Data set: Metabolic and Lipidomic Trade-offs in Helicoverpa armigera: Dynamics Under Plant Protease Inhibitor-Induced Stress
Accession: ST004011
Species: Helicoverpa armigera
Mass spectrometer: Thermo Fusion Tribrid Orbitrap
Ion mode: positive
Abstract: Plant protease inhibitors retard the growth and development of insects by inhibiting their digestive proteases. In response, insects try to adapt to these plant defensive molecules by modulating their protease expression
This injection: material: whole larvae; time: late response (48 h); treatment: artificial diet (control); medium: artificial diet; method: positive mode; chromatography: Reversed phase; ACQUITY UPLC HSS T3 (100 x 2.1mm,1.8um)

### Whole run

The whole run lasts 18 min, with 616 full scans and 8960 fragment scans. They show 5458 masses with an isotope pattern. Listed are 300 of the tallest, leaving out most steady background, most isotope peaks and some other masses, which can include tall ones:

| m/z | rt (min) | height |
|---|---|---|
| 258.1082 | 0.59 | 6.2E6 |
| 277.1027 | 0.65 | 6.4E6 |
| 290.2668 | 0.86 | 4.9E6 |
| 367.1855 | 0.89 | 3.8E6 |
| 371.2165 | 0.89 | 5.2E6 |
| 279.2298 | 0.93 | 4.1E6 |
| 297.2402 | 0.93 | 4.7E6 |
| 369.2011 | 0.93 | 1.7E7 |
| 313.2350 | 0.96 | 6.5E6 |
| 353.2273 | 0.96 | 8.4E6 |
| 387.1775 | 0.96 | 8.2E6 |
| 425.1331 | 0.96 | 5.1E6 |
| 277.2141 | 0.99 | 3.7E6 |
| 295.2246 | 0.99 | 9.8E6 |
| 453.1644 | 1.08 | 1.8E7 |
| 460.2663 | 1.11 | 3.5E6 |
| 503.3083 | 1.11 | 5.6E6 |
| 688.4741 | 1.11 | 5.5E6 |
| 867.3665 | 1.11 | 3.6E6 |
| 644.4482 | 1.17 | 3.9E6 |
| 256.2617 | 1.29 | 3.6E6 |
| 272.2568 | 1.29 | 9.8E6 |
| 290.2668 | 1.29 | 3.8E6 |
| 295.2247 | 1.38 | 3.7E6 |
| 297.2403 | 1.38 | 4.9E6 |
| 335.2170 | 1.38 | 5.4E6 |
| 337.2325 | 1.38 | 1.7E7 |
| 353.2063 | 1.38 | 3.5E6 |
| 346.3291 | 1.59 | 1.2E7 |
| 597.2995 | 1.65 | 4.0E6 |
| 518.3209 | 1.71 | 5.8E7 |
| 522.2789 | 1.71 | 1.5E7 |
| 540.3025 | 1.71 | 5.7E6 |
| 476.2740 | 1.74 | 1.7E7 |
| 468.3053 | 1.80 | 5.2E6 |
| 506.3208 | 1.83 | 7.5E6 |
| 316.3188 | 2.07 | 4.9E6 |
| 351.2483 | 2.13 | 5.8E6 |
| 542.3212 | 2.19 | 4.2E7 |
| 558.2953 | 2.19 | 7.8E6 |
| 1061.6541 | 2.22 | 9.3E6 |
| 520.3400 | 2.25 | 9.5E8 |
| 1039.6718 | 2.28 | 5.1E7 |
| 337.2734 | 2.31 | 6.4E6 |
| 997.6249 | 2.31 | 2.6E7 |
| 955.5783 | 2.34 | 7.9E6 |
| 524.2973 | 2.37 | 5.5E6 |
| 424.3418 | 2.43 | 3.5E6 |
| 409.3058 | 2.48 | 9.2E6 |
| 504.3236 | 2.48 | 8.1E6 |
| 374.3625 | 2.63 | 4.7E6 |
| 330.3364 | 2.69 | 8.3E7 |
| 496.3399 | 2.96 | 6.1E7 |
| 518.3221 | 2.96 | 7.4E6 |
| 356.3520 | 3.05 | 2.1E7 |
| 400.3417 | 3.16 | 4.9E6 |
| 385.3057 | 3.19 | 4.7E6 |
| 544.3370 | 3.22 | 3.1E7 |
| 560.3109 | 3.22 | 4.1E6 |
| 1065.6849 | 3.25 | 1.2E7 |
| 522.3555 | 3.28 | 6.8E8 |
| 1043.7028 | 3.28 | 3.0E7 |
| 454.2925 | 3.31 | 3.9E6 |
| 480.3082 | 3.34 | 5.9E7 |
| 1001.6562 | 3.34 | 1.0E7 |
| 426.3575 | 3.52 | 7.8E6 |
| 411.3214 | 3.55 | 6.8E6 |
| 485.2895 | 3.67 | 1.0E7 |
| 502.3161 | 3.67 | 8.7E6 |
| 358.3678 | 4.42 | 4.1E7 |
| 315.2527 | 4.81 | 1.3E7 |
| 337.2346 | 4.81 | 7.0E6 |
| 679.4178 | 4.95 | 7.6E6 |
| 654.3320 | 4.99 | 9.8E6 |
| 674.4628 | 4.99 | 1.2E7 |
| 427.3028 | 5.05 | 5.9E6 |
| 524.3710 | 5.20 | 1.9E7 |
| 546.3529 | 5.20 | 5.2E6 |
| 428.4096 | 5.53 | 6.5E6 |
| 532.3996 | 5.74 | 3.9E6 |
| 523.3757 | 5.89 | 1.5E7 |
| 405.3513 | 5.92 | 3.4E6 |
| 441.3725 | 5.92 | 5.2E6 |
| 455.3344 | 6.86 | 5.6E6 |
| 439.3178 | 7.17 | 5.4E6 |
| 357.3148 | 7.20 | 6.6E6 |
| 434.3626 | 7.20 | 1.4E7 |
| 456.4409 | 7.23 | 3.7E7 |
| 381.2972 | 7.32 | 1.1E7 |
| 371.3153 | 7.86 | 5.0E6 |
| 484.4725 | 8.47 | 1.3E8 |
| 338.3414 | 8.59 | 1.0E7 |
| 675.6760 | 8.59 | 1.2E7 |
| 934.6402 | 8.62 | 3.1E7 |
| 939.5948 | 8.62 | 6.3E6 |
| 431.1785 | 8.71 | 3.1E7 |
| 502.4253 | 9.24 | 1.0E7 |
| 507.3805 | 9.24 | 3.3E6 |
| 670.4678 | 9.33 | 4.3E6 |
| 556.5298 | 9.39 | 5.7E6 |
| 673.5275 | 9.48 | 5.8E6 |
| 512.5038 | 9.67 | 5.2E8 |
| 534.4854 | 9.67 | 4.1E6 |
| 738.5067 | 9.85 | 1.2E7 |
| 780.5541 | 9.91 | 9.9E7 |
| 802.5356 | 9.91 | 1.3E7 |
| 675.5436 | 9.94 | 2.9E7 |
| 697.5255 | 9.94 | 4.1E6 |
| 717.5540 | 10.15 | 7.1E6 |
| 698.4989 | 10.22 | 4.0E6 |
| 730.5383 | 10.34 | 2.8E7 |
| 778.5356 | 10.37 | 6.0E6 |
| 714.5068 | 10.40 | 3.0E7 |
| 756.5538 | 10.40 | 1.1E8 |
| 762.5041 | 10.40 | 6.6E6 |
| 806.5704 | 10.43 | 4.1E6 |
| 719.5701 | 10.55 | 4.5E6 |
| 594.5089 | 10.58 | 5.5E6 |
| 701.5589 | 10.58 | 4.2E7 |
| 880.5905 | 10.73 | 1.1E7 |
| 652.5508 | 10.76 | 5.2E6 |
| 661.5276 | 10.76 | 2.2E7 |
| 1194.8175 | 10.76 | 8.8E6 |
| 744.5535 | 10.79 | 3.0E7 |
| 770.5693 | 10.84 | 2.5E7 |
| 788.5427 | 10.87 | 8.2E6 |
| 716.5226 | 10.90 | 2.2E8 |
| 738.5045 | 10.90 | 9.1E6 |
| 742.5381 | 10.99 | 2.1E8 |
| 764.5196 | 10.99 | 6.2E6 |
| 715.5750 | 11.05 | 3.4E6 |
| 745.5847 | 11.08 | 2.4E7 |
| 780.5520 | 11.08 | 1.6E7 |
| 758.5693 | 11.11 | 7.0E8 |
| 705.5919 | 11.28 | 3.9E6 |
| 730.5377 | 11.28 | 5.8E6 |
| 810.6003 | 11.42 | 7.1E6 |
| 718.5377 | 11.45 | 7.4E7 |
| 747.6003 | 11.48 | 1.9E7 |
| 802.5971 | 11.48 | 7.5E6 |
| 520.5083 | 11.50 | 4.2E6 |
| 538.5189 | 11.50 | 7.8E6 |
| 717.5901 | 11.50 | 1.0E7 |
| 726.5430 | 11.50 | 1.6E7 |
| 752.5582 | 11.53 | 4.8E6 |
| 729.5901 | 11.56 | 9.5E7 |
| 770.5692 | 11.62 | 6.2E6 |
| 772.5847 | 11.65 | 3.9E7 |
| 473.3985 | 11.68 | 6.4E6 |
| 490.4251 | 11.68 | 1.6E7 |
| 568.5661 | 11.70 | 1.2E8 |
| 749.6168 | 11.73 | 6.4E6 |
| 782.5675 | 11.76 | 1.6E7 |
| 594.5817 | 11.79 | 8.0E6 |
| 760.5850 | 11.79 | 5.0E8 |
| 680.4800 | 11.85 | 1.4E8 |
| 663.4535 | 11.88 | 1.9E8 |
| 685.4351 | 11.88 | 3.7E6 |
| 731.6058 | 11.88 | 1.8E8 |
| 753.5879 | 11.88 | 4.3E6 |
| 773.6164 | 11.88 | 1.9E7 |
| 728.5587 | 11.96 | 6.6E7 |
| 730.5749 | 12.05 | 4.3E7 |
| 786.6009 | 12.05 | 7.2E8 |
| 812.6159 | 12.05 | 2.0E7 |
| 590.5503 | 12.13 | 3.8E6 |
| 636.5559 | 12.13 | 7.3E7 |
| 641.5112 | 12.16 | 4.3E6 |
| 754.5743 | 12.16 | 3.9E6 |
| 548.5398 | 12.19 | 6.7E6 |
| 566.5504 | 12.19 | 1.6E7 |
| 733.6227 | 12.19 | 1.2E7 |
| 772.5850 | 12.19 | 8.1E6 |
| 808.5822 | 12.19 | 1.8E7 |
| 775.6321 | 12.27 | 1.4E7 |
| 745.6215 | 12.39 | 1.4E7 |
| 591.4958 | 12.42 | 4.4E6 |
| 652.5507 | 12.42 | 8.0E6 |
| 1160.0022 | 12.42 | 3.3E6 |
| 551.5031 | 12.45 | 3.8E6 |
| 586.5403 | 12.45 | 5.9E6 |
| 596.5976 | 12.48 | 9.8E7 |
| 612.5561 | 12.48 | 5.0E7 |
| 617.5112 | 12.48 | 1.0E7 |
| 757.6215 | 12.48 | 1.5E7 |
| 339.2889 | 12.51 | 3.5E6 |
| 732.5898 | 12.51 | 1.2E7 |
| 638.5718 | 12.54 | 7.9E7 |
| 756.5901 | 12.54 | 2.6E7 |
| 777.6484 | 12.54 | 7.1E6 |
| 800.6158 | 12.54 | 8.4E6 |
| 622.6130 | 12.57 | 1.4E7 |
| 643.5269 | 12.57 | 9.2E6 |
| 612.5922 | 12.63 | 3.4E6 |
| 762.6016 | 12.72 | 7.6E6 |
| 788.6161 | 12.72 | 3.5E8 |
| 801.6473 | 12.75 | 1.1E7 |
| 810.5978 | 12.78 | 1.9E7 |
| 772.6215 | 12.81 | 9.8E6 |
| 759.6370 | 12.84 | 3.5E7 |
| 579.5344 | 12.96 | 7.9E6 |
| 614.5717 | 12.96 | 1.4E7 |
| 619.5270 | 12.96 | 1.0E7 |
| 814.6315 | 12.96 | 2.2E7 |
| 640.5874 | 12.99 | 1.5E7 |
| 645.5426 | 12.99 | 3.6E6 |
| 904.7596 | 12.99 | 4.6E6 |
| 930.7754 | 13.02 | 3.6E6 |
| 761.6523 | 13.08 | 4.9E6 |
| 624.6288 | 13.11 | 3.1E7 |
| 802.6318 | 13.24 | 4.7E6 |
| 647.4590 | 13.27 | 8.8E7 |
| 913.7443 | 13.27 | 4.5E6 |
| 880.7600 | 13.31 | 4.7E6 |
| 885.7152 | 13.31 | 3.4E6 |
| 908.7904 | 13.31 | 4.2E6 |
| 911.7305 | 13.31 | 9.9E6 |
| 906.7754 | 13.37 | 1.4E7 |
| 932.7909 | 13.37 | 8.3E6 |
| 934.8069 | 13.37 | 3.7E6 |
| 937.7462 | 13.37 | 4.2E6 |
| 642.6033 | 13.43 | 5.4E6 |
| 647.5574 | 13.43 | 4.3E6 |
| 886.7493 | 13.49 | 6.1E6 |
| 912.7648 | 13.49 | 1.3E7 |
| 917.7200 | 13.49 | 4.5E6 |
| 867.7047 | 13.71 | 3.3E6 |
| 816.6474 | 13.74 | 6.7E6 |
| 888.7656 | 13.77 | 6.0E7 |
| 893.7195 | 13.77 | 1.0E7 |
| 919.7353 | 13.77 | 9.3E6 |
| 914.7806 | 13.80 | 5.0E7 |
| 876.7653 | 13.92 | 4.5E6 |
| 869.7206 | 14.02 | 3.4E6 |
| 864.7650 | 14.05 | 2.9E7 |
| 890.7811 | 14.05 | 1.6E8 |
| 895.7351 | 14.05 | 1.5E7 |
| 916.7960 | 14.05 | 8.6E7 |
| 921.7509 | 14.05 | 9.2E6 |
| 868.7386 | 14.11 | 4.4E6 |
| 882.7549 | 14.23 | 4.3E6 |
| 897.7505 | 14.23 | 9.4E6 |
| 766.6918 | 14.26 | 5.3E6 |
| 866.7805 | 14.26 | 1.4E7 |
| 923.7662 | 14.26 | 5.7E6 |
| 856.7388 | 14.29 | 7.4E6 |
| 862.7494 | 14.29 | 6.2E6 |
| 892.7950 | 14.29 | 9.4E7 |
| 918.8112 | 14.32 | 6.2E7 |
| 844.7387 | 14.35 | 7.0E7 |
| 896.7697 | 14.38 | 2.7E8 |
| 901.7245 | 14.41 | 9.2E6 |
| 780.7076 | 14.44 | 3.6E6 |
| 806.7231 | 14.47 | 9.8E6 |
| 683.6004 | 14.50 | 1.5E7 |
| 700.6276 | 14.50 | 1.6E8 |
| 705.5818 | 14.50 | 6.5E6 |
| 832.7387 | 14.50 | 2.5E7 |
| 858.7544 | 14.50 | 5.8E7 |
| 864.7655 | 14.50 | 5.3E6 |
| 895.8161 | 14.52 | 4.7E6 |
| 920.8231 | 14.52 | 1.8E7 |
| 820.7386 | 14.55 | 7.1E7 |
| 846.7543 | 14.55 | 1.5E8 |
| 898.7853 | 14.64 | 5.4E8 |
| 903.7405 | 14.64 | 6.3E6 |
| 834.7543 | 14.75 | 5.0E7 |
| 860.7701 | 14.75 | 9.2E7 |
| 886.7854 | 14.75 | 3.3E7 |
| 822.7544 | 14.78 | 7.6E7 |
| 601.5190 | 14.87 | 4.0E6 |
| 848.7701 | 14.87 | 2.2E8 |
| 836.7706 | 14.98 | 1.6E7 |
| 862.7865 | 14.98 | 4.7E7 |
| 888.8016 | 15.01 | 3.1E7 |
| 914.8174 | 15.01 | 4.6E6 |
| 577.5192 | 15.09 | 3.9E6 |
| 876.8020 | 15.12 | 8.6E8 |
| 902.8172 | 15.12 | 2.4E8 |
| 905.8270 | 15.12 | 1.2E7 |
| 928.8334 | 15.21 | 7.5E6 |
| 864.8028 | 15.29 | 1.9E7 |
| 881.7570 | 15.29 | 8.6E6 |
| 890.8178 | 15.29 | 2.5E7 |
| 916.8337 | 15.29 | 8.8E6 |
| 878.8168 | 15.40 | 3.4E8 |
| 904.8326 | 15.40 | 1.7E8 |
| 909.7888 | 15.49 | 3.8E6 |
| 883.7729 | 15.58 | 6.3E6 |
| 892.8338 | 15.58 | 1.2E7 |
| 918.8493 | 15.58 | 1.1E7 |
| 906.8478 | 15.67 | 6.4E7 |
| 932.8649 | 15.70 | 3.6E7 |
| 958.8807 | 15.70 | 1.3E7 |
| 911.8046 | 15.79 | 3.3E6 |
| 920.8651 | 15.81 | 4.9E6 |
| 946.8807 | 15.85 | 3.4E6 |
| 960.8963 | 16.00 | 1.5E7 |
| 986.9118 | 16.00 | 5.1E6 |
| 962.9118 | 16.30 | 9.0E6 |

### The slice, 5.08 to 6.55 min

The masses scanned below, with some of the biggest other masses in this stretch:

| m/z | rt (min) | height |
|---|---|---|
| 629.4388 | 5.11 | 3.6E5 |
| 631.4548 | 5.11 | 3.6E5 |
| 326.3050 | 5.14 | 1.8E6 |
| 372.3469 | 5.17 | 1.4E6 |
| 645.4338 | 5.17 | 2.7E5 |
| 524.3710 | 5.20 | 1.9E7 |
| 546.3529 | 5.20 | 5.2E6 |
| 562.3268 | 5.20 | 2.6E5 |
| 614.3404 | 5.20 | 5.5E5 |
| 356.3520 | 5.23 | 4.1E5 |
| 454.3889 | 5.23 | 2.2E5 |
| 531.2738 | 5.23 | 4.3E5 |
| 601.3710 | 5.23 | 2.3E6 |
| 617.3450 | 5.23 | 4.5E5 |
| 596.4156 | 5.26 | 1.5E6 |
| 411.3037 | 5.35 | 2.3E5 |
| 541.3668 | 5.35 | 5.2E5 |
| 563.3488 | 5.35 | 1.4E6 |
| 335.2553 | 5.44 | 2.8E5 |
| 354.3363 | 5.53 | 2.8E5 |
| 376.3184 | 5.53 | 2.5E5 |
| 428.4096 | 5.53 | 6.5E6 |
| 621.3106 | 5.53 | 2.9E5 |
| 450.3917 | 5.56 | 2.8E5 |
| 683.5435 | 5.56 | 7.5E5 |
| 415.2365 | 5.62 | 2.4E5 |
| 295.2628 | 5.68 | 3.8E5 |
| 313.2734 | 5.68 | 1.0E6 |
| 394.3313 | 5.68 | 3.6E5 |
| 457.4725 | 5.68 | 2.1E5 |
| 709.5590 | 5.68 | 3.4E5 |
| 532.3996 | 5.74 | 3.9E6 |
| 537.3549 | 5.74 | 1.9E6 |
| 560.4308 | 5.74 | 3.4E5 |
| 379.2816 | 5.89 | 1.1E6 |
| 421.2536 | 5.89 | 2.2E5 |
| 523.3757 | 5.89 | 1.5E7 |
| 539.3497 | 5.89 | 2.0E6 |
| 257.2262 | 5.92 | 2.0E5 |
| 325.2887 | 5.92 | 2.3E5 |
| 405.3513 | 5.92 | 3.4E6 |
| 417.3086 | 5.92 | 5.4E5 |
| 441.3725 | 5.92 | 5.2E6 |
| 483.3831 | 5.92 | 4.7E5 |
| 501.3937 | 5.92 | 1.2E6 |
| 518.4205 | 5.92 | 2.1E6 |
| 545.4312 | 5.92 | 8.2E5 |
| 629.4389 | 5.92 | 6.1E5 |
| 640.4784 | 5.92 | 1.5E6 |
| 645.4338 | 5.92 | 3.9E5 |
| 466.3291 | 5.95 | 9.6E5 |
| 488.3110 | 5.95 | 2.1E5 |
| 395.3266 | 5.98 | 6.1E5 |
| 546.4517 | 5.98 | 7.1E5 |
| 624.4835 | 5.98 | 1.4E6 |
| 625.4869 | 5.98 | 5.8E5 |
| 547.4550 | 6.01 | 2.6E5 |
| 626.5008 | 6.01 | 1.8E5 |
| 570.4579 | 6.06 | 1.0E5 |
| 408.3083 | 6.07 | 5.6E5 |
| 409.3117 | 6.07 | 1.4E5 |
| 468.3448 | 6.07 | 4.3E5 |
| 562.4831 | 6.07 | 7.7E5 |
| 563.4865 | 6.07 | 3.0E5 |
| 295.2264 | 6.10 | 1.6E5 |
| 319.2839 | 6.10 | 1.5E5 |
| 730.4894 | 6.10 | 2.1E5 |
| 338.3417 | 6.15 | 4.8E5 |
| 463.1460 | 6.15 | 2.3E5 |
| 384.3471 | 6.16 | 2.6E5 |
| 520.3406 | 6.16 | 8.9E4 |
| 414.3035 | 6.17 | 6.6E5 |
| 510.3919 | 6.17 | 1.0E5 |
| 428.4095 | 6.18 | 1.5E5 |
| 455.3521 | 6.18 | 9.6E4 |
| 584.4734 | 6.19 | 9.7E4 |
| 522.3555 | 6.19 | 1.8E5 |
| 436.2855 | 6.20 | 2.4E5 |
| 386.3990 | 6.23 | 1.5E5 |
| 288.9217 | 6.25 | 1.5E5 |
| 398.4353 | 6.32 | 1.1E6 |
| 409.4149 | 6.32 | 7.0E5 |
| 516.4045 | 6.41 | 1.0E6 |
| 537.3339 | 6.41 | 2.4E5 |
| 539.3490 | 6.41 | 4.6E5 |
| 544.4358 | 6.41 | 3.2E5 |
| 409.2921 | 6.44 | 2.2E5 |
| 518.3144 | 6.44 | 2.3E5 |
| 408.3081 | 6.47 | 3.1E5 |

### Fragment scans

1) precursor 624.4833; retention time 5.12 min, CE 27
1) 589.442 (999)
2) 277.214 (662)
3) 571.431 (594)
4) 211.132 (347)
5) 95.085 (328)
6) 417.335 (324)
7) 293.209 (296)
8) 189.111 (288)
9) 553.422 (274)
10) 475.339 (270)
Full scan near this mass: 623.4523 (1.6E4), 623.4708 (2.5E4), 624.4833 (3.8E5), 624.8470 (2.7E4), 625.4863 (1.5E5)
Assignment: Composition C36H66NO7+; not identified further. Confidence 0.96.
Fragment ions: 95.085 C7H11+; 189.111 C9H17O4+; 211.132 C12H19O3+; 277.214 C18H29O2+; 293.209 C18H29O3+; 417.335 C27H45O3+; 553.422 C36H57O4+; 571.431 C36H59O5+ (loss of 2 H2O + NH3); 589.442 C36H61O6+ (loss of H2O + NH3)

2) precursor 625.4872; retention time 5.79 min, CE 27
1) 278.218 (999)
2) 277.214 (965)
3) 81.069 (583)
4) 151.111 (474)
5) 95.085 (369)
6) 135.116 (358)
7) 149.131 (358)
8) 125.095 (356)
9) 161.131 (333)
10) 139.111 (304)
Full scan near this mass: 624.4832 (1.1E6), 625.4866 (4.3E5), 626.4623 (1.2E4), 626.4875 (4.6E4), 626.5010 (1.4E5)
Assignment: Fragments with one fitting formula: 161.131 C12H17+, 149.131 C11H17+, 139.111 C9H15O+, 135.116 C10H15+, 95.085 C7H11+, 81.069 C6H9+.

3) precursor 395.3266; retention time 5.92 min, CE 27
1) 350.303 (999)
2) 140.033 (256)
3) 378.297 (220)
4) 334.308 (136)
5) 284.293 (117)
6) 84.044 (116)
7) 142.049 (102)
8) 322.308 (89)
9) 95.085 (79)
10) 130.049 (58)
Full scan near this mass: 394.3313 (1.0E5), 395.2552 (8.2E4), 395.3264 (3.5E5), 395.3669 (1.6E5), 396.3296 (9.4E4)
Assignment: Best ion formula, uncertain: C23H43N2O3+. Confidence 0.54.
Fragment ions: 84.044 C4H6NO+; 95.085 C7H11+; 130.049 C5H8NO3+; 140.033 C6H6NO3+; 142.049 C6H8NO3+; 284.293 C18H38NO+ (loss of C5H5NO2); 322.308 C21H40NO+ (loss of C2H3NO2); 334.308 C22H40NO+ (loss of CH3NO2); 350.303 C22H40NO2+ (loss of CH3NO); 378.297 C23H40NO3+ (loss of NH3)

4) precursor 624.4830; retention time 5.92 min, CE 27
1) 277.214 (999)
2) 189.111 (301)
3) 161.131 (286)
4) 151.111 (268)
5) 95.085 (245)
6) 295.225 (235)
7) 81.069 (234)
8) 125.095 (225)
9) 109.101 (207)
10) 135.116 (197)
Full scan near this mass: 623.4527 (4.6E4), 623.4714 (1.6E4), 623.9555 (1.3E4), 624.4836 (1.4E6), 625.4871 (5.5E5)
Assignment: Best ion formula, uncertain: C36H66NO7+. Confidence 0.51.
Fragment ions: 81.069 C6H9+; 95.085 C7H11+; 109.101 C8H13+; 125.095 C8H13O+; 135.116 C10H15+; 151.111 C10H15O+; 161.131 C12H17+; 189.111 C9H17O4+; 277.214 C18H29O2+; 295.225 C18H31O3+

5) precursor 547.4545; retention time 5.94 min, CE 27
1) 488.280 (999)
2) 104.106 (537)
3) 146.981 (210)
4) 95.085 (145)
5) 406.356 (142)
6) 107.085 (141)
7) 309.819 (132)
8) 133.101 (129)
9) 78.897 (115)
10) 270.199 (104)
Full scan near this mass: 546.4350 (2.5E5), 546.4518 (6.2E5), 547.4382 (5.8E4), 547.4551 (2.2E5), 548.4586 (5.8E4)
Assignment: Fragments with one fitting formula: 133.101 C10H13+, 107.085 C8H11+, 104.106 C5H14NO+, 95.085 C7H11+. Commonly read as 104.106 (choline), though other structures fit.

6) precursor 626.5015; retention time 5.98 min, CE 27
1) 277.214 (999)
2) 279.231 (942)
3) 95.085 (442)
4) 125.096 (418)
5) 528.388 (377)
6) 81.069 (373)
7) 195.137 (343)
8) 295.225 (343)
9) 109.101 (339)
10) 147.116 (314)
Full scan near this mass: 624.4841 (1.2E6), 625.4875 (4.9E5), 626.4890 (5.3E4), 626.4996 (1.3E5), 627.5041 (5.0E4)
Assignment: Best ion formula, uncertain: C36H68NO7+. Confidence 0.74.
Fragment ions: 81.069 C6H9+; 95.085 C7H11+; 109.101 C8H13+; 125.096 C8H13O+; 147.116 C11H15+; 195.137 C12H19O2+; 277.214 C18H29O2+; 279.231 C18H31O2+; 295.225 C18H31O3+; 528.388 C29H54NO7+ (loss of C7H14)

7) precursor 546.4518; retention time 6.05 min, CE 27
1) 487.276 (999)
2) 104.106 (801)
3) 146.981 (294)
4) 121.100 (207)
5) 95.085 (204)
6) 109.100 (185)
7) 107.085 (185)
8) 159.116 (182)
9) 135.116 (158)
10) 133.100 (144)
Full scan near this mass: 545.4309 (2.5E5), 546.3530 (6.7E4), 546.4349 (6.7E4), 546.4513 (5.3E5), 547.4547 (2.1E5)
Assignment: Fragments with one fitting formula: 159.116 C12H15+, 135.116 C10H15+, 133.100 C10H13+, 121.100 C9H13+, 109.100 C8H13+, 107.085 C8H11+, 104.106 C5H14NO+, 95.085 C7H11+. Commonly read as 104.106 (choline), though other structures fit.

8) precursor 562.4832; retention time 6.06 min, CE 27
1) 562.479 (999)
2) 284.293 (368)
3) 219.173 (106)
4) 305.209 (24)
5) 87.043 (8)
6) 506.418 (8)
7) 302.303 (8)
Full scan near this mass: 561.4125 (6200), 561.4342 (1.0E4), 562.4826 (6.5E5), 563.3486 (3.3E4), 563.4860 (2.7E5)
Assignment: Best ion formula, uncertain: C35H64NO4+. A better scan would help confirm this. Confidence 0.85.
Fragment ions: 219.173 C15H23O+; 284.293 C18H38NO+; 305.209 C19H29O3+; 562.479 C35H64NO4+ (precursor)

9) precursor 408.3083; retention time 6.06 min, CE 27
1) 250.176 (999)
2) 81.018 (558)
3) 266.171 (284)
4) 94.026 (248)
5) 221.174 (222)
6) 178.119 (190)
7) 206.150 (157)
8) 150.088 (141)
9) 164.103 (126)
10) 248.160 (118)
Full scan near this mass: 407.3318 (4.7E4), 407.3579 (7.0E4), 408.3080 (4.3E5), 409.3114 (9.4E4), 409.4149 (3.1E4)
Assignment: Ranked ion formulas (unconfirmed): C22H43NNaO4+ 0.50.

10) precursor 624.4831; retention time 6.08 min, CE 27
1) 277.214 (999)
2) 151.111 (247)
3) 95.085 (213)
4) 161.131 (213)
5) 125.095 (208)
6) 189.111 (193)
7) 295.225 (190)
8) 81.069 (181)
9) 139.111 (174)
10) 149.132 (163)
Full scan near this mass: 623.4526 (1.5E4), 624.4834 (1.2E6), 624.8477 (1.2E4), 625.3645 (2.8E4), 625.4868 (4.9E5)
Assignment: Best ion formula, uncertain: C36H66NO7+. Confidence 0.51.
Fragment ions: 81.069 C6H9+; 95.085 C7H11+; 125.095 C8H13O+; 139.111 C9H15O+; 149.132 C11H17+; 151.111 C10H15O+; 161.131 C12H17+; 189.111 C9H17O4+; 277.214 C18H29O2+; 295.225 C18H31O3+

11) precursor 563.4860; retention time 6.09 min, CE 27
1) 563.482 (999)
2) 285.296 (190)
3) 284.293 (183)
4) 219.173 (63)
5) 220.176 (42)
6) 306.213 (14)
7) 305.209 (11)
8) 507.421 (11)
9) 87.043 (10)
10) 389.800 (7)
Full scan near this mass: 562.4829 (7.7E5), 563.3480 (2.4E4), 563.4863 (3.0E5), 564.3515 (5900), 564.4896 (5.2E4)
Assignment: Best ion formula, uncertain: C35H64NO4+. The selected precursor is its M+1 isotope peak. Confidence 0.85.

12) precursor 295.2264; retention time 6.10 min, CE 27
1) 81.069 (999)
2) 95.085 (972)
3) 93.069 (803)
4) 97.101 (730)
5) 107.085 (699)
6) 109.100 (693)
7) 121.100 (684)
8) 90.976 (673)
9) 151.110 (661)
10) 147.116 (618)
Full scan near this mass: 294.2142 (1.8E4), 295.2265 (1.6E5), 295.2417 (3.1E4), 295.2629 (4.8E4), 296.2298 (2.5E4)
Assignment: Composition C18H31O3+; not identified further. Confidence 1.00.
Fragment ions: 81.069 C6H9+; 93.069 C7H9+; 95.085 C7H11+; 97.101 C7H13+ (loss of C11H18O3); 107.085 C8H11+ (loss of C10H20O3); 109.100 C8H13+ (loss of C10H18O3); 121.100 C9H13+ (loss of C9H18O3); 147.116 C11H15+ (loss of C7H16O3); 151.110 C10H15O+ (loss of C8H16O2)

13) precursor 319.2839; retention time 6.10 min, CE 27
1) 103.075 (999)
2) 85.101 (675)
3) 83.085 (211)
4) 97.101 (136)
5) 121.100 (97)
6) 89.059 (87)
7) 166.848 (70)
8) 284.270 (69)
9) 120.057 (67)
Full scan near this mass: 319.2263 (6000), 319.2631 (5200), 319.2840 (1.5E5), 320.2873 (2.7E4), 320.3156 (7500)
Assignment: Likely formula C18H38O4 ([M+H]+, ion C18H39O4+). Confidence 0.95.
Fragment ions: 83.085 C6H11+; 85.101 C6H13+; 97.101 C7H13+; 103.075 C5H11O2+; 121.100 C9H13+
Chance of each structure for C18H38O4 [M+H]+: 1-[2-[2-(2-methoxyethoxy)ethoxy]ethoxy]undecane, CCCCCCCCCCCOCCOCCOCCOC, p=0.11; not listed, p=0.89

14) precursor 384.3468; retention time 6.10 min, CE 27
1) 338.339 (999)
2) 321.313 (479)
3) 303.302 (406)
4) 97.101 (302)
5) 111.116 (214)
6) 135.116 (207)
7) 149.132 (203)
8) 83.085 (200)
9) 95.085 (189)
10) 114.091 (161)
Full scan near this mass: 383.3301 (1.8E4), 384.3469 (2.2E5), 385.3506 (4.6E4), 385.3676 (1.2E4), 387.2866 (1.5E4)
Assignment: Likely formula C23H45NO3 ([M+H]+, ion C23H46NO3+). Confidence 0.93.
Fragment ions: 83.085 C6H11+; 95.085 C7H11+; 97.101 C7H13+; 111.116 C8H15+; 114.091 C6H12NO+; 135.116 C10H15+; 149.132 C11H17+; 303.302 C22H39+; 321.313 C22H41O+ (loss of CH5NO2); 338.339 C22H44NO+ (loss of CH2O2)
Chance of each structure for C23H45NO3 [M+H]+: 23-amino-23-oxotricosanoic acid, NC(=O)CCCCCCCCCCCCCCCCCCCCCC(=O)O, p=0.13; not listed, p=0.87

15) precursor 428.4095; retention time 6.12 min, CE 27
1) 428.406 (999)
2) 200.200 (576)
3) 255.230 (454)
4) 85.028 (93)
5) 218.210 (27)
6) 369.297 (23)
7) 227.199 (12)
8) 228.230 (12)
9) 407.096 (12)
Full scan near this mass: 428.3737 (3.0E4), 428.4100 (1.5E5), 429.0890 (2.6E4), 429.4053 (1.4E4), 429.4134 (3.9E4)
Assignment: Best ion formula, uncertain: C26H54NO3+. Confidence 0.58.
Fragment ions: 85.028 C4H5O2+; 200.200 C12H26NO+; 218.210 C12H28NO2+; 255.230 C16H31O2+ (loss of C10H23NO); 428.406 C26H54NO3+ (precursor)

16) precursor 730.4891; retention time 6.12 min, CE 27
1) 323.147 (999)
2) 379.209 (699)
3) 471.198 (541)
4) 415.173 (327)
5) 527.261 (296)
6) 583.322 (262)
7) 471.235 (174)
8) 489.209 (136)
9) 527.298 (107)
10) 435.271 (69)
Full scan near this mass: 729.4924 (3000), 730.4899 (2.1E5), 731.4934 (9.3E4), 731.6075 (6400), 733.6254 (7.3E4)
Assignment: Best ion formula, uncertain: C42H68NO9+. This spectrum alone may not be enough to confirm it. Confidence 0.65.
Fragment ions: 323.147 C17H23O6+; 379.209 C21H31O6+; 415.173 C23H27O7+; 435.271 C25H39O6+; 471.235 C27H35O7+; 489.209 C26H33O9+; 527.298 C31H43O7+
Chance of each structure for C42H64O9 [M+NH4]+: CCC(=O)OCC(CO)(COC(=O)CCc1cc(C(C)(C)C)c(O)c(C(C)(C)C)c1)COC(=O)CCc1cc(C(C)(C)C)c(O)c(C(C)(C)C)c1 (in silico), p=0.07; CC(C)(C)c1cc(CCC(=O)OCC(CO)(COCC2CO2)COC(=O)CCc2cc(C(C)(C)C)c(O)c(C(C)(C)C)c2)cc(C(C)(C)C)c1O (in silico), p=0.05; not listed, p=0.88

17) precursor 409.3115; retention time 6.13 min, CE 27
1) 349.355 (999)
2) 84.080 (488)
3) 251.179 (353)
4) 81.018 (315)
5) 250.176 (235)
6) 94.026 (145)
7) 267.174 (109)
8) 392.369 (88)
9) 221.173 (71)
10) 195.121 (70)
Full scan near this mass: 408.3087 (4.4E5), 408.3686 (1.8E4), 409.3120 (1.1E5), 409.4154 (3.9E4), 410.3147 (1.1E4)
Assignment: Fragments with one fitting formula: 84.080 C5H10N+. Commonly read as 84.080 (lysine or pipecolate immonium), though other structures fit.

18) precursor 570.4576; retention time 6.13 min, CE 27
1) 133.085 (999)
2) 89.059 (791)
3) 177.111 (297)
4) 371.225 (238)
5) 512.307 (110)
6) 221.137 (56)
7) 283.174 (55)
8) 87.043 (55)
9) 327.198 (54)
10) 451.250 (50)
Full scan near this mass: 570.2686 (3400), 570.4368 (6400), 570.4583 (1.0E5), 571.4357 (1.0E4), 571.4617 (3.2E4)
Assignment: Likely formula C29H60O9 ([M+NH4]+, ion C29H64NO9+). Confidence 0.94.
Fragment ions: 87.043 C4H7O2+; 89.059 C4H9O2+; 133.085 C6H13O3+; 177.111 C8H17O4+; 221.137 C10H21O5+; 283.174 C12H27O7+; 371.225 C16H35O9+ (loss of C13H29N)
Chance of each structure for C29H60O9 [M+NH4]+: CCCCCCCCCCCC(C)OCCOCCOCCOCCOCCOCCOCCOCCO, p=0.26; CCCCCCCCCCCCCOCCOCCOCCOCCOCCOCCOCCOCCO, p=0.14; CCCCCCCCCCC(CC)OCCOCCOCCOCCOCCOCCOCCOCCO (in silico), p=0.04; CCCCCCC(CCCCCC)OCCOCCOCCOCCOCCOCCOCCOCCO (in silico), p=0.03; not listed, p=0.53

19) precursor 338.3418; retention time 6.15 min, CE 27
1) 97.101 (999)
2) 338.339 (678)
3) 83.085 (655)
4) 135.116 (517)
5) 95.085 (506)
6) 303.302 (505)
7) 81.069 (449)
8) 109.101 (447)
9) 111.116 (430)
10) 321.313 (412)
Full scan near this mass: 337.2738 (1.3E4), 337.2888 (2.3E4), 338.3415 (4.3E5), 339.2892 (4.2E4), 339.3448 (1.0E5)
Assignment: Composition C22H44NO+; not identified further. Possibly formed in the source. Confidence 1.00.
Fragment ions: 81.069 C6H9+; 83.085 C6H11+; 95.085 C7H11+; 97.101 C7H13+; 109.101 C8H13+; 111.116 C8H15+; 135.116 C10H15+; 303.302 C22H39+ (loss of H2O + NH3); 321.313 C22H41O+ (loss of NH3); 338.339 C22H44NO+ (precursor)

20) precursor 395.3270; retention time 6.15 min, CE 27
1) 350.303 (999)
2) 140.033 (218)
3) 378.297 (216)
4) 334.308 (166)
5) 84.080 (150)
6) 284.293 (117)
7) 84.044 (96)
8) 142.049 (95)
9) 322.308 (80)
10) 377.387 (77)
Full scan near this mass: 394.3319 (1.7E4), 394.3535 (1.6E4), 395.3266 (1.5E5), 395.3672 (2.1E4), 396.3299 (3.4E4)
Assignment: Best ion formula, uncertain: C23H43N2O3+. Confidence 0.54.
Fragment ions: 84.044 C4H6NO+; 84.080 C5H10N+; 140.033 C6H6NO3+; 142.049 C6H8NO3+; 284.293 C18H38NO+ (loss of C5H5NO2); 322.308 C21H40NO+ (loss of C2H3NO2); 334.308 C22H40NO+ (loss of CH3NO2); 350.303 C22H40NO2+ (loss of CH3NO); 378.297 C23H40NO3+ (loss of NH3)

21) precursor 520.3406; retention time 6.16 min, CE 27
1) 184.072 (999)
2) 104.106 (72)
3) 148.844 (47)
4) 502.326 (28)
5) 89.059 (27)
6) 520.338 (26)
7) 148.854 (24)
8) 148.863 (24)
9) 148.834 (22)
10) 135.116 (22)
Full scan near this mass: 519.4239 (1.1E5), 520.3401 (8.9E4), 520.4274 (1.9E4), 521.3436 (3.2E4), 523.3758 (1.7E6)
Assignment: Level 3: LPC 18:2 | C26H50NO7P | [M+H]+.
Fragment ions: 104.106 C5H14NO+; 184.072 C5H15NO4P+; 520.338 C26H51NO7P+ (precursor)

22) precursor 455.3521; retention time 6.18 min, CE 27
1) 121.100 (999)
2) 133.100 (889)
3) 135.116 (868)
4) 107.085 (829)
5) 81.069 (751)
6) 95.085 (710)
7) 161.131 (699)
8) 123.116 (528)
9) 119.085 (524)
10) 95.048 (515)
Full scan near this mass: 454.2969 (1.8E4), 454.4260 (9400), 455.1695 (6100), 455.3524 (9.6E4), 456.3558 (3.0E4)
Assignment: Likely formula C30H46O3 ([M+H]+, ion C30H47O3+). Confidence 0.82.
Fragment ions: 81.069 C6H9+; 95.048 C6H7O+; 95.085 C7H11+; 107.085 C8H11+; 119.085 C9H11+; 121.100 C9H13+; 123.116 C9H15+; 133.100 C10H13+; 135.116 C10H15+; 161.131 C12H17+
Chance of each structure for C30H46O3 [M+H]+: C#CCCCCOC(=O)CCC(C)C1CCC2C3CC=C4CC(O)CCC4(C)C3CCC12C (in silico), p=0.06; Betulonic acid, C=C(C)C1CCC2(C(=O)O)CCC3(C)C(CCC4C5(C)CCC(=O)C(C)(C)C5CCC43C)C12, p=0.05; not listed, p=0.89

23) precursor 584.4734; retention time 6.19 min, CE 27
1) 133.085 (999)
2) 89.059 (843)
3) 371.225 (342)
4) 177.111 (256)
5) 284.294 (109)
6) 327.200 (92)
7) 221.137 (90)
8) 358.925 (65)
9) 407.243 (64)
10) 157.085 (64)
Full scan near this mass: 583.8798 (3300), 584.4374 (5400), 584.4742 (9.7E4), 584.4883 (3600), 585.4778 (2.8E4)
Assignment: [M+NH4]+ of C30H62O9; a weak lead is CCCCCCCCCCCCCCOCCOCCOCCOCCOCCOCCOCCOCCO or something close to it. Confidence 0.59.
Fragment ions: 89.059 C4H9O2+; 133.085 C6H13O3+; 157.085 C8H13O3+; 177.111 C8H17O4+; 221.137 C10H21O5+; 284.294 C18H38NO+; 327.200 C14H31O8+; 371.225 C16H35O9+

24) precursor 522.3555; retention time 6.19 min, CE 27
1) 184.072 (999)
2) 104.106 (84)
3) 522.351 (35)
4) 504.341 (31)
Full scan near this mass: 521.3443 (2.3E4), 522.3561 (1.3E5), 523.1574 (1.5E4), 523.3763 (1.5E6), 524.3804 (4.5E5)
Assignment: Fragments are those of a lysophosphatidylcholine. Mass fits LPC 18:1, C26H52NO7P, as [M+H]+.
Fragment ions: 104.106 C5H14NO+; 184.072 C5H15NO4P+; 522.351 C26H53NO7P+ (precursor)

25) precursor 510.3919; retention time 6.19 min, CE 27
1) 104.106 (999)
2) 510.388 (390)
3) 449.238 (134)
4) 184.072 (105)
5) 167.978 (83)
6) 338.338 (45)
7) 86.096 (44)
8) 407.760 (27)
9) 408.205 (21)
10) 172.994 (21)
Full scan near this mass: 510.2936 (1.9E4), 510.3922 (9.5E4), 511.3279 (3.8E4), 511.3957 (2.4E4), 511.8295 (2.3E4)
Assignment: A weak lead: LPC O-18:0, C26H56NO6P, [M+H]+. Confidence 0.67.
Fragment ions: 86.096 C5H12N+; 104.106 C5H14NO+; 184.072 C5H15NO4P+; 510.388 C26H57NO6P+ (precursor)

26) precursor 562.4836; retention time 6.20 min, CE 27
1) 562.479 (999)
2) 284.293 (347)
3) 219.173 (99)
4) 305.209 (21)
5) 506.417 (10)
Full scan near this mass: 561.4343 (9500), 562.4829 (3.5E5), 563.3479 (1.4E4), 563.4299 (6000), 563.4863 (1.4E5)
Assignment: Best ion formula, uncertain: C35H64NO4+. A better scan would help confirm this. Confidence 0.85.
Fragment ions: 219.173 C15H23O+; 284.293 C18H38NO+; 305.209 C19H29O3+; 562.479 C35H64NO4+ (precursor)

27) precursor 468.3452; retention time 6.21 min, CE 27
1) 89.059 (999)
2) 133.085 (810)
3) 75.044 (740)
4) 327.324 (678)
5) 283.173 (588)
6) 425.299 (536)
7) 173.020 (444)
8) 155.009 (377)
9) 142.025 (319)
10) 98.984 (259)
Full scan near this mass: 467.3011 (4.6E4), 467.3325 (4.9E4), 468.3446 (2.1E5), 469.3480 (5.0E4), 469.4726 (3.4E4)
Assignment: A weak lead: LPE O-18:0, C23H50NO6P, [M+H]+. Confidence 0.59.
Fragment ions: 75.044 C3H7O2+; 98.984 H4O4P+; 142.025 C2H9NO4P+; 155.009 C3H8O5P+; 173.020 C3H10O6P+; 327.324 C21H43O2+ (loss of C2H8NO4P); 425.299 C21H46O6P+ (loss of C2H5N)

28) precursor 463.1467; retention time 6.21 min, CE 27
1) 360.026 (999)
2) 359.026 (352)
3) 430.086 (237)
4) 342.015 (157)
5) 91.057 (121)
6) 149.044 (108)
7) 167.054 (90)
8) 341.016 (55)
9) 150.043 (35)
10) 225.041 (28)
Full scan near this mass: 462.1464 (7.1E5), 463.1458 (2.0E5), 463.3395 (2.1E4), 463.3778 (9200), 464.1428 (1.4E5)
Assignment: Reads as siloxane background ion. Confidence 0.95.

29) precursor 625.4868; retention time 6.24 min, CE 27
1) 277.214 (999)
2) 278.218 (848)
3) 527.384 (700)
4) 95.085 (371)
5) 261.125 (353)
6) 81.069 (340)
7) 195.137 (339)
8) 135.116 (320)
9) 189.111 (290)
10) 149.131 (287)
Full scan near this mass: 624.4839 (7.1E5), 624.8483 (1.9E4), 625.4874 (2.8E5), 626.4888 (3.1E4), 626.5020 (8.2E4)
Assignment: Fragments with one fitting formula: 149.131 C11H17+, 135.116 C10H15+, 95.085 C7H11+, 81.069 C6H9+.

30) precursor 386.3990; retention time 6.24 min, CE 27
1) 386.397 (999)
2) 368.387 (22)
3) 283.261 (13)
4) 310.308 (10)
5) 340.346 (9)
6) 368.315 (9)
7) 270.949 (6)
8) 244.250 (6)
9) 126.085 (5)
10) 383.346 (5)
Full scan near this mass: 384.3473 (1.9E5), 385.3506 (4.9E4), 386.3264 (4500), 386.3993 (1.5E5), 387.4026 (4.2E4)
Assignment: Best ion formula, uncertain: C24H52NO2+.

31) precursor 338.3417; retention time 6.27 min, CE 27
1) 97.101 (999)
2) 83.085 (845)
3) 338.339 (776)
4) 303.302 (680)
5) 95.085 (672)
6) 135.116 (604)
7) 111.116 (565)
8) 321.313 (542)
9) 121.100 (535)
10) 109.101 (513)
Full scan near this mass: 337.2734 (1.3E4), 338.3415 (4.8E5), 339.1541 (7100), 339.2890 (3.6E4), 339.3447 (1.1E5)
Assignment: Composition C22H44NO+; not identified further. Confidence 1.00.
Fragment ions: 83.085 C6H11+; 95.085 C7H11+; 97.101 C7H13+; 109.101 C8H13+; 111.116 C8H15+; 121.100 C9H13+; 135.116 C10H15+; 303.302 C22H39+ (loss of H2O + NH3); 321.313 C22H41O+ (loss of NH3); 338.339 C22H44NO+ (precursor)

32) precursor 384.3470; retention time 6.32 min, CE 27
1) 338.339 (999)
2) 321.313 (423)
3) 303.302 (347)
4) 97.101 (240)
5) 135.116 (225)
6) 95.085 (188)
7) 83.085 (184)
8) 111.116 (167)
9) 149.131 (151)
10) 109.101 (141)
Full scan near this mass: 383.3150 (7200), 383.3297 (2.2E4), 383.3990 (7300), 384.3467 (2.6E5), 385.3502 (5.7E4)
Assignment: Likely formula C23H45NO3 ([M+H]+, ion C23H46NO3+). Confidence 0.98.
Fragment ions: 83.085 C6H11+; 95.085 C7H11+; 97.101 C7H13+; 109.101 C8H13+; 111.116 C8H15+; 135.116 C10H15+; 149.131 C11H17+; 303.302 C22H39+; 321.313 C22H41O+ (loss of CH5NO2); 338.339 C22H44NO+ (loss of CH2O2)
Chance of each structure for C23H45NO3 [M+H]+: 23-amino-23-oxotricosanoic acid, NC(=O)CCCCCCCCCCCCCCCCCCCCCC(=O)O, p=0.14; not listed, p=0.86

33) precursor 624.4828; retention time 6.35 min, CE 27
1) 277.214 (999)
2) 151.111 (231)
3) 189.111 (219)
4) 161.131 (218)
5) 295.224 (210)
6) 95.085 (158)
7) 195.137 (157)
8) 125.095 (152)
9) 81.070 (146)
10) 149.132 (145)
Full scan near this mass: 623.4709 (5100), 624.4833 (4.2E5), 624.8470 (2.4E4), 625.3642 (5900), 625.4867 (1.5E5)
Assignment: Best ion formula, uncertain: C36H66NO7+. Confidence 0.51.
Fragment ions: 81.070 C6H9+; 95.085 C7H11+; 125.095 C8H13O+; 149.132 C11H17+; 151.111 C10H15O+; 161.131 C12H17+; 189.111 C9H17O4+; 195.137 C12H19O2+; 277.214 C18H29O2+; 295.224 C18H31O3+

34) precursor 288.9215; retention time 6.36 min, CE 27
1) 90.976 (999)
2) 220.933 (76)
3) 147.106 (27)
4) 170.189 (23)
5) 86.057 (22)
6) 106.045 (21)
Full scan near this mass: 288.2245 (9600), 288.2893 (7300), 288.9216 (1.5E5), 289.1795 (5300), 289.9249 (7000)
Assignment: Reads as inorganic or metal-containing ion. Confidence 0.80.

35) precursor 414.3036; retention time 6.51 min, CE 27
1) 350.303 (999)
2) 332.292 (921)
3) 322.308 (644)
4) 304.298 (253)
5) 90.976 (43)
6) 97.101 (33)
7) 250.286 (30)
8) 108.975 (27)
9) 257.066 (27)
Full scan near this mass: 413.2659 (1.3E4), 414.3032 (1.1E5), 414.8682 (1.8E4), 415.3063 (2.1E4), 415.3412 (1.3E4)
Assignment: Formula C23H43NO3S ([M+H]+), rings plus double bonds: 3. No structure assigned.
Fragment ions: 304.298 C21H38N+ (loss of C2H6O3S); 322.308 C21H40NO+ (loss of C2H4O2S); 332.292 C22H38NO+; 350.303 C22H40NO2+ (loss of CH4OS)

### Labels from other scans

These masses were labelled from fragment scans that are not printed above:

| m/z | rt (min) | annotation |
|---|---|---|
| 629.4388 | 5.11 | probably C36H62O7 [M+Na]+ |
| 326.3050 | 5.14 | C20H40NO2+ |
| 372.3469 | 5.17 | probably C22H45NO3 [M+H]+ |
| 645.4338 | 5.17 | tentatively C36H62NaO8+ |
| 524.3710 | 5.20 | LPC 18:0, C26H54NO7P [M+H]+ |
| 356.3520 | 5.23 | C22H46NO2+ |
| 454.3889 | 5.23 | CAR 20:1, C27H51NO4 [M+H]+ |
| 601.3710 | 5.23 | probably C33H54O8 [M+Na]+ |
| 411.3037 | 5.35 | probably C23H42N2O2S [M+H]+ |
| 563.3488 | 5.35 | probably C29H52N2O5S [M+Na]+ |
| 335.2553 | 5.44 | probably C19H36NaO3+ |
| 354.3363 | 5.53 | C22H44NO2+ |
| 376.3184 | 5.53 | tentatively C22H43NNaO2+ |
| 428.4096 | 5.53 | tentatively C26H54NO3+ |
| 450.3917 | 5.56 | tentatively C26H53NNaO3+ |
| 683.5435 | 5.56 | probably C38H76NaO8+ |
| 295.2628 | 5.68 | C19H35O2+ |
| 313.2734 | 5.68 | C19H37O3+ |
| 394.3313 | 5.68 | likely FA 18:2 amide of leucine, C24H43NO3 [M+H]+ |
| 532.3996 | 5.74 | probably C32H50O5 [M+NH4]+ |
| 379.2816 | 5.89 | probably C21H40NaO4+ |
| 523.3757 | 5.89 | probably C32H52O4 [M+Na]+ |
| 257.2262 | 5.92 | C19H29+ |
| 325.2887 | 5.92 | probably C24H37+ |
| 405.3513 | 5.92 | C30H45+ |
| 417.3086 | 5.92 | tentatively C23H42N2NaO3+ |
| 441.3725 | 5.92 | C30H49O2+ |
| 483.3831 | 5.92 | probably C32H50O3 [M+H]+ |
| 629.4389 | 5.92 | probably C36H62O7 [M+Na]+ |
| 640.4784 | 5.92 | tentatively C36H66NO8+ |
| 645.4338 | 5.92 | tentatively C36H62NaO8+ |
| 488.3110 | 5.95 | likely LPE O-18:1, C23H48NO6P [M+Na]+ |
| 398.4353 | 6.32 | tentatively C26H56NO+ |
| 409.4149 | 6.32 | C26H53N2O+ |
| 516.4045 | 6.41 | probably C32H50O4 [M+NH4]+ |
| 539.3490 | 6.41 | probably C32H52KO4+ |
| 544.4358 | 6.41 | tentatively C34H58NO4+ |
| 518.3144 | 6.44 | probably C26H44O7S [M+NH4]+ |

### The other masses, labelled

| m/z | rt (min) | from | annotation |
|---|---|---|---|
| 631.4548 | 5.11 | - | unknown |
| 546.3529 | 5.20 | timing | probably [M+Na]+ of the molecule that gives 524.3710 (LPC 18:0) |
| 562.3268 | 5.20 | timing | probably [M+K]+ of the molecule that gives 524.3710 (LPC 18:0) |
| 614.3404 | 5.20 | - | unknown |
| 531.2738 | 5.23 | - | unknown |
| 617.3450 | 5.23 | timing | probably [M+K]+ of the molecule that gives 601.3710 (C33H54O8) |
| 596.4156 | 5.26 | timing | probably [M+NH4]+ of the molecule that gives 601.3710 (C33H54O8) |
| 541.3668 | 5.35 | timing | probably [M+H]+ of the molecule that gives 563.3488 (C29H52N2O5S) |
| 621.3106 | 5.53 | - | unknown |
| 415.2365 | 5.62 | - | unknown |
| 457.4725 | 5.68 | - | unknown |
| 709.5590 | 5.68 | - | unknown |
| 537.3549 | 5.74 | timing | probably [M+Na]+ of the molecule that gives 532.3996 (C32H50O5) |
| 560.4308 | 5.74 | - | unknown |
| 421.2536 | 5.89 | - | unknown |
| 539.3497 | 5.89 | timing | probably [M+K]+ of the molecule that gives 523.3757 (C32H52O4) |
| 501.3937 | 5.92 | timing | probably [M+H]+ of the molecule that gives 523.3757 (C32H52O4) |
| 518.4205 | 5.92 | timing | probably [M+NH4]+ of the molecule that gives 523.3757 (C32H52O4) |
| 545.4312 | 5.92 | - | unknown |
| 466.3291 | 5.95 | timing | probably [M+H]+ of the molecule that gives 488.3110 (likely LPE O-18:1) |
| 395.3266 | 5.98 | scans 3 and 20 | tentatively C23H43N2O3+ |
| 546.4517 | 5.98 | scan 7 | unknown |
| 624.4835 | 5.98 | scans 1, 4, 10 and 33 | C36H66NO7+ |
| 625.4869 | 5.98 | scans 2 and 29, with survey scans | probably an isotope peak of 624.4835 |
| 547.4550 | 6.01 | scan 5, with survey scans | probably an isotope peak of 546.4517 |
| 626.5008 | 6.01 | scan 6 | tentatively C36H68NO7+ |
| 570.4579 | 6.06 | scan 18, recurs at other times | probably C29H60O9 [M+NH4]+ (perhaps background, or a peak's tail) |
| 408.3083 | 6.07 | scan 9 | unknown |
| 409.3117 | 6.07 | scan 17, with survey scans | probably an isotope peak of 408.3083 |
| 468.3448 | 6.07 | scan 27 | tentatively LPE O-18:0, C23H50NO6P [M+H]+ |
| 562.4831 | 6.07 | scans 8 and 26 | tentatively C35H64NO4+ |
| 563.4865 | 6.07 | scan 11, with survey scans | probably an isotope peak of 562.4831 |
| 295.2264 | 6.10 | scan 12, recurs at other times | C18H31O3+ (perhaps background, or a peak's tail) |
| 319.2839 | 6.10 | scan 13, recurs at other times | probably C18H38O4 [M+H]+ (perhaps background, or a peak's tail) |
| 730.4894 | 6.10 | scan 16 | tentatively C42H68NO9+ |
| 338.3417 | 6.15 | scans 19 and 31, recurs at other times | C22H44NO+ (perhaps background, or a peak's tail) |
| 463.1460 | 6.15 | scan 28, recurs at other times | probably a siloxane background ion (perhaps background, or a peak's tail) |
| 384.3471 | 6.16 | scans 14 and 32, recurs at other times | probably C23H45NO3 [M+H]+ (perhaps background, or a peak's tail) |
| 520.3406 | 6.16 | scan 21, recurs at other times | LPC 18:2, C26H50NO7P [M+H]+ (perhaps background, or a peak's tail) |
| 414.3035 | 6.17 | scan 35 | probably C23H43NO3S [M+H]+ |
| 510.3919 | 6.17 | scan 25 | tentatively LPC O-18:0, C26H56NO6P [M+H]+ |
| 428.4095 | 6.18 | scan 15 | tentatively C26H54NO3+ |
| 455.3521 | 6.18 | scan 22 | probably C30H46O3 [M+H]+ |
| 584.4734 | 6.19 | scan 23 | tentatively CCCCCCCCCCCCCCOCCOCCOCCOCCOCCOCCOCCOCCO or an isomer, C30H62O9 [M+NH4]+, usually a lab contaminant |
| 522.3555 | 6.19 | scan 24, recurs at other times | LPC 18:1, C26H52NO7P [M+H]+ (perhaps background, or a peak's tail) |
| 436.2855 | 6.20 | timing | probably [M+Na]+ of the molecule that gives 414.3035 (C23H43NO3S) |
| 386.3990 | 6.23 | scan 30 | tentatively C24H52NO2+ |
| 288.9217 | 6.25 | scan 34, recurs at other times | probably an inorganic or metal-containing ion (perhaps background, or a peak's tail) |
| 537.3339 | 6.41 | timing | probably [M+K]+ of the molecule that gives 516.4045 (C32H50O4) |
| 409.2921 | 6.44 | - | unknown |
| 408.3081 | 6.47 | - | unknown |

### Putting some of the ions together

- At 5.20 min, 3 masses probably come from one molecule, LPC 18:0 (C26H54NO7P): 524.3710 [M+H]+, 546.3529 [M+Na]+ and 562.3268 [M+K]+.
- At 5.23 min, 3 masses probably come from one molecule, C33H54O8: 601.3710 [M+Na]+, 596.4156 [M+NH4]+ and 617.3450 [M+K]+.
- At 5.35 min, 2 masses probably come from one molecule, C29H52N2O5S: 563.3488 [M+Na]+ and 541.3668 [M+H]+.
- At 5.74 min, 2 masses probably come from one molecule, C32H50O5: 532.3996 [M+NH4]+ and 537.3549 [M+Na]+.
- At 5.89 min, 4 masses probably come from one molecule, C32H52O4: 523.3757 [M+Na]+, 501.3937 [M+H]+, 518.4205 [M+NH4]+ and 539.3497 [M+K]+.
- At 5.95 min, 2 masses probably come from one molecule, likely LPE O-18:1 (C23H48NO6P): 488.3110 [M+Na]+ and 466.3291 [M+H]+.
- At 6.17 min, 2 masses probably come from one molecule, C23H43NO3S: 414.3035 [M+H]+ and 436.2855 [M+Na]+.
- At 6.41 min, 2 masses probably come from one molecule, C32H50O4: 516.4045 [M+NH4]+ and 537.3339 [M+K]+.